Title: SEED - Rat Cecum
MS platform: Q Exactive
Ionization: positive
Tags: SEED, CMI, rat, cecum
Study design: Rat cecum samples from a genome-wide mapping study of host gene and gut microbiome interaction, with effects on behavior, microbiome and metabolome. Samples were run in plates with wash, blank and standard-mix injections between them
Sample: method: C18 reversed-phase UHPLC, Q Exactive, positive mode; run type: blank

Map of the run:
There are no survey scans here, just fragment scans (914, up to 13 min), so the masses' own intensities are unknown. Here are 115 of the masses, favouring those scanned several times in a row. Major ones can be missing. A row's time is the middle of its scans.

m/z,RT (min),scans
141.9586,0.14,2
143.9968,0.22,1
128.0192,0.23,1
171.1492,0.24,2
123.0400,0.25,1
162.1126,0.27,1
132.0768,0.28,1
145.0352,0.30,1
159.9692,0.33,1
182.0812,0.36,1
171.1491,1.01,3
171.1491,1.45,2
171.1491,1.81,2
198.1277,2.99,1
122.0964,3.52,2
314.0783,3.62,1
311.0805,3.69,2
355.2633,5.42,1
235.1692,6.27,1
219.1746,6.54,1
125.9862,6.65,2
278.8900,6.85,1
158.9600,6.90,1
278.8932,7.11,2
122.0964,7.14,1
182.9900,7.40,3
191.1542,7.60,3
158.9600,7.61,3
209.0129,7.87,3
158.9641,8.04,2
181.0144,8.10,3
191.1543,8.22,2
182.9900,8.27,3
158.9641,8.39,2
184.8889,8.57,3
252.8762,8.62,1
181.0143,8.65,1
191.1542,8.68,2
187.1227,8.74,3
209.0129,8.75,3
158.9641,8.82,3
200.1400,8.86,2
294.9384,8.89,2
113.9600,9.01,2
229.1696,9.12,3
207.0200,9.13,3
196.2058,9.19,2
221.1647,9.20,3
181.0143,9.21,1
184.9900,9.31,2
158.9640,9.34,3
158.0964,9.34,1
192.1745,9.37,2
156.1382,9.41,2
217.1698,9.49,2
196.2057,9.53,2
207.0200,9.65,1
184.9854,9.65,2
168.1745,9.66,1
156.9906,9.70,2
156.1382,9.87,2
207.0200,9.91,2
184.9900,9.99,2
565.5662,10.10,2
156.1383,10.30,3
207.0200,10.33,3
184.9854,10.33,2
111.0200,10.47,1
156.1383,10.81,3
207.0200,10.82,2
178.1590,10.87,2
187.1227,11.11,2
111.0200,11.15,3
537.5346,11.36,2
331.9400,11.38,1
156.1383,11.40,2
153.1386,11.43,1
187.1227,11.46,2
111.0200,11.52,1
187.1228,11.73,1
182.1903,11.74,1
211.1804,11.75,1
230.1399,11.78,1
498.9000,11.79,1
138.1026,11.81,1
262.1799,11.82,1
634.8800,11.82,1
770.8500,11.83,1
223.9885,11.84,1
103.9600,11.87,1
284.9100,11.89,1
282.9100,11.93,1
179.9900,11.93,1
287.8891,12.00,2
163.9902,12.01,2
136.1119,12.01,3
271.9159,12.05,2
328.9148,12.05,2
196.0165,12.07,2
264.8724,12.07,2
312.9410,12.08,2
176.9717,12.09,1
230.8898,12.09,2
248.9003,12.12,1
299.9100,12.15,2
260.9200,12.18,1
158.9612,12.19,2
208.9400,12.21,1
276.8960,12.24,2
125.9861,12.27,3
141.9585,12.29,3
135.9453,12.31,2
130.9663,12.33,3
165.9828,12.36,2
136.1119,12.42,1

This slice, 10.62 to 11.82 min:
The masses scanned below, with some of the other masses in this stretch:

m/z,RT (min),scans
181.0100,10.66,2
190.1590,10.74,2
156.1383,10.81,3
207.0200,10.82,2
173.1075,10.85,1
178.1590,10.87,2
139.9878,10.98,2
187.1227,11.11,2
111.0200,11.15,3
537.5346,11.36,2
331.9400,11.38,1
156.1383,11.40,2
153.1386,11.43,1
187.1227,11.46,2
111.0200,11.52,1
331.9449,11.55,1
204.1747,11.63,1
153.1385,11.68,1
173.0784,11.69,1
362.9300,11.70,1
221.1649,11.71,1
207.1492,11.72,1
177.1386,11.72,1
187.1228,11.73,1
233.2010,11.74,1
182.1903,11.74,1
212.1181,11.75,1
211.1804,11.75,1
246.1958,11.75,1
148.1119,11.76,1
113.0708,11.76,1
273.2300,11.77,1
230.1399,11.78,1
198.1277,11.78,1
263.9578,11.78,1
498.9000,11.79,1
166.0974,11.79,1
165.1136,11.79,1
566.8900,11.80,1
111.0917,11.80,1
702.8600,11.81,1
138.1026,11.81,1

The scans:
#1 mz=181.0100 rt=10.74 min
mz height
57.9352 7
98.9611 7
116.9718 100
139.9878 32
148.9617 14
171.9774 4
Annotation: Likely inorganic or metal-containing ion. Estimated probability 0.80.

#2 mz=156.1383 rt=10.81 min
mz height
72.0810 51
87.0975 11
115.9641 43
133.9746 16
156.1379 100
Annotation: Best ion formula, uncertain: C9H18NO+.

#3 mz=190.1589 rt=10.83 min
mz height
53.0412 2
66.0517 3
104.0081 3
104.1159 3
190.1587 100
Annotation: Ion formula C13H20N+; adduct and structure open. This scan alone may not settle the call.

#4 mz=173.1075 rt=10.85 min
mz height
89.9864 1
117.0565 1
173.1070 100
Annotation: Ion formula C11H13N2+; adduct and structure open. This scan alone may not settle the call. Estimated probability 0.92.
Assigned peaks:
117.0565 = C8H7N+•
173.1070 = precursor

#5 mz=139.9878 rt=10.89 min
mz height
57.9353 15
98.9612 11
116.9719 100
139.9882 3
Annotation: Likely inorganic or metal-containing ion. Estimated probability 0.80.

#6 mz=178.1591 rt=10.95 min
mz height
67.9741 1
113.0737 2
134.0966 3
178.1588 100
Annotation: C12H20N+; most likely C12H19N as [M+H]+. No structure assigned.

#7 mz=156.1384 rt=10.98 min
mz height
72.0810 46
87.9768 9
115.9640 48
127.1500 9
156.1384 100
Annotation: C9H18NO+; most likely C9H17NO as [M+H]+. No structure assigned.

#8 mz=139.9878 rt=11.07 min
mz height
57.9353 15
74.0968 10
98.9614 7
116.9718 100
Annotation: Likely inorganic or metal-containing ion. This scan alone may not settle the call. Estimated probability 0.78.

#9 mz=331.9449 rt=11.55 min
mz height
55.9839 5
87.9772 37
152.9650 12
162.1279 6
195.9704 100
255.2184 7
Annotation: Likely inorganic or metal-containing ion. Estimated probability 0.80.

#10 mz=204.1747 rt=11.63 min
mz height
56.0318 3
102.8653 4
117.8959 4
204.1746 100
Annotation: Best ion formula, uncertain: C14H22N+. This scan alone may not settle the call.

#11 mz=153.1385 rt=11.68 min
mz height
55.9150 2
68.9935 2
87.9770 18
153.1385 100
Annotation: Best ion formula, uncertain: C9H17N2+.

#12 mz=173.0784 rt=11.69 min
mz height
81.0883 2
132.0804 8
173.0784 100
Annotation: Likely inorganic or metal-containing ion. This scan alone may not settle the call. Estimated probability 0.78.

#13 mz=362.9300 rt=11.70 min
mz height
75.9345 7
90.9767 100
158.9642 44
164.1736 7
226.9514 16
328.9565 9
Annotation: Likely salt cluster ion. Estimated probability 0.97.

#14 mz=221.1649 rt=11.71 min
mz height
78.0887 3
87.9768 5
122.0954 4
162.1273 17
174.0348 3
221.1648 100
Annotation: C13H21N2O+; most likely C13H20N2O as [M+H]+. No structure assigned. Estimated probability 0.82.
Assigned peaks:
122.0954 = C8H12N+ (C5H9NO lost)
162.1273 = C11H16N+ (C2H5NO lost)
221.1648 = precursor

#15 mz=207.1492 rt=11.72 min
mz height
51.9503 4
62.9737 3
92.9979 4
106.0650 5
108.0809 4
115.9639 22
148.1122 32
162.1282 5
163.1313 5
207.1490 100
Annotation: Best ion formula, uncertain: C12H19N2O+. Estimated probability 0.57.
Assigned peaks:
106.0650 = C7H8N+
108.0809 = C7H10N+ (C5H9NO lost)
148.1122 = C10H14N+ (C2H5NO lost)
162.1282 = C11H16N+ (CH3NO lost)
207.1490 = precursor

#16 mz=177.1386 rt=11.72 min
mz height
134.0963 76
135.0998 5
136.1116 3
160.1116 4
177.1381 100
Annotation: C11H17N2+; most likely C11H16N2 as [M+H]+. No structure assigned. Estimated probability 0.89.
Candidates for C11H16N2 [M+H]+, with the chance of each:
0.20 1-(3-Methylphenyl)piperazine, Cc1cccc(N2CCNCC2)c1
0.05 1-(4-methylphenyl)piperazine, Cc1ccc(N2CCNCC2)cc1
0.03 Ortho-Methylphenylpiperazine, Cc1ccccc1N1CCNCC1
0.03 1-methyl-3-phenylpiperazine, CN1CCNC(c2ccccc2)C1
0.69 none of these
Assigned peaks:
134.0963 = C9H12N+ (C2H5N lost)
136.1116 = C9H14N+ (C2H3N lost)
160.1116 = C11H14N+ (NH3 lost)
177.1381 = precursor

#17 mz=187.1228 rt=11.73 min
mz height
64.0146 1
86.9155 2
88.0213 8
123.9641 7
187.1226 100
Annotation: Best ion formula, uncertain: C12H15N2+. Another ion of the same compound would help confirm this.

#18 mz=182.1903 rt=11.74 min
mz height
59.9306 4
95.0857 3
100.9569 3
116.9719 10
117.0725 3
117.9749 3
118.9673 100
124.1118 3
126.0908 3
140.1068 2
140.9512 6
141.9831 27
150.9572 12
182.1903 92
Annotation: Ion formula C12H24N+; adduct and structure open. This scan alone may not settle the call. Much of the strong signal is not assigned to this ion.

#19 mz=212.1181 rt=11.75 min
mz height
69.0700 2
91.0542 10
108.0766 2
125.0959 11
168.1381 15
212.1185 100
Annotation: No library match. No formula scored well.

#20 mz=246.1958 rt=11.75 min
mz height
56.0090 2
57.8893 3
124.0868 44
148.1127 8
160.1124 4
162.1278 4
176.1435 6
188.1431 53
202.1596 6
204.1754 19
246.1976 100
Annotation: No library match. Tentative formulas, best first: C15H24N3+, score 0.76. If C15H24N3+: fragments: 204.1754 C14H22N+, 202.1596 C14H20N+, 188.1431 C13H18N+, 176.1435 C12H18N+, 162.1278 C11H16N+, 160.1124 C11H14N+, 148.1127 C10H14N+, 124.0868 C6H10N3+.

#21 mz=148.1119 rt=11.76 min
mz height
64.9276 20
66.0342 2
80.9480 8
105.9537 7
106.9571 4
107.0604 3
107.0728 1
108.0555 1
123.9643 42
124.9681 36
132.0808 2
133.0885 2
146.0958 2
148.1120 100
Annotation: Best ion formula, uncertain: C10H14N+. May be an in-source fragment.

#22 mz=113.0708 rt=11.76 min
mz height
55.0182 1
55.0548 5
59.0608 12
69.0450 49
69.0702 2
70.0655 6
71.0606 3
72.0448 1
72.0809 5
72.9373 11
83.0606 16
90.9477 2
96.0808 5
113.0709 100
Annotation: C5H9N2O+; most likely C5H8N2O as [M+H]+. No structure assigned. Estimated probability 0.90.
Candidates for C5H8N2O [M+H]+, with the chance of each:
0.18 OCCn1ccnc1
0.82 none of these
Assigned peaks:
55.0548 = C4H7+ (CH2N2O lost)
59.0608 = C2H7N2+ (C3H2O lost)
69.0450 = C3H5N2+ (C2H4O lost)
70.0655 = C4H8N+ (HNCO lost)
71.0606 = C3H7N2+ (C2H2O lost)
83.0606 = C4H7N2+ (CH2O lost)
113.0709 = precursor

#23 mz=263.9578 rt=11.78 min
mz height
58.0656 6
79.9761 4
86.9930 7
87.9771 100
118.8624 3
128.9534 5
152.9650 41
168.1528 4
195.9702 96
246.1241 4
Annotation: Likely inorganic or metal-containing ion. Estimated probability 0.80.

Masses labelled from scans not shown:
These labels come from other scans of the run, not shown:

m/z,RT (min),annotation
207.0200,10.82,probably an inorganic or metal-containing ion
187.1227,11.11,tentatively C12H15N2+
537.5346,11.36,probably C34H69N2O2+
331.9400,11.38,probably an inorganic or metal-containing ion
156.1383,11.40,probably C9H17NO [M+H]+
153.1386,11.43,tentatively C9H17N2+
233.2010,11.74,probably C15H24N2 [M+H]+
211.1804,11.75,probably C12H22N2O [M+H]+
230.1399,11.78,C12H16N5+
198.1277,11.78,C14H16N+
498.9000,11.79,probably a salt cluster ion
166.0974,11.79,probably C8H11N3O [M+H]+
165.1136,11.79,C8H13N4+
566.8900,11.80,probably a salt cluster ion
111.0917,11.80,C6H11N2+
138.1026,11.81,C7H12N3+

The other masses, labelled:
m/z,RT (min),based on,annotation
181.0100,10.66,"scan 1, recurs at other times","probably an inorganic or metal-containing ion (perhaps background, or a peak's tail)"
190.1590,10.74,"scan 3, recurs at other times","probably C13H20N+ (perhaps background, or a peak's tail)"
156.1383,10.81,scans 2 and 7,probably C9H17NO [M+H]+
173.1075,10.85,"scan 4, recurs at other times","probably C11H13N2+ (perhaps background, or a peak's tail)"
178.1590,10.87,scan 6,probably C12H19N [M+H]+
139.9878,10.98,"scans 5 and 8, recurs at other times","probably an inorganic or metal-containing ion (perhaps background, or a peak's tail)"
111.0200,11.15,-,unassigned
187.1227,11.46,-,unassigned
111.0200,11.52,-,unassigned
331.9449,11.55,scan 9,probably an inorganic or metal-containing ion
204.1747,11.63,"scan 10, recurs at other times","tentatively C14H22N+ (perhaps background, or a peak's tail)"
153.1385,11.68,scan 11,tentatively C9H17N2+
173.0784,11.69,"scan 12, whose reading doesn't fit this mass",unassigned
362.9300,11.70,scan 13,probably a salt cluster ion
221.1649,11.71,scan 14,probably C13H20N2O [M+H]+
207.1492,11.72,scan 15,tentatively C12H19N2O+
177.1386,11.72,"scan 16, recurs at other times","probably C11H16N2 [M+H]+ (perhaps background, or a peak's tail)"
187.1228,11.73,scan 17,tentatively C12H15N2+
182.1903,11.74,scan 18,probably C12H24N+ (the spectrum may be mixed)
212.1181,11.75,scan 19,unassigned
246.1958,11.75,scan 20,unassigned
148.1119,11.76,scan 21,tentatively C10H14N+
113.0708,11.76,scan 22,probably C5H8N2O [M+H]+
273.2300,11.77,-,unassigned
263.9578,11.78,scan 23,probably an inorganic or metal-containing ion
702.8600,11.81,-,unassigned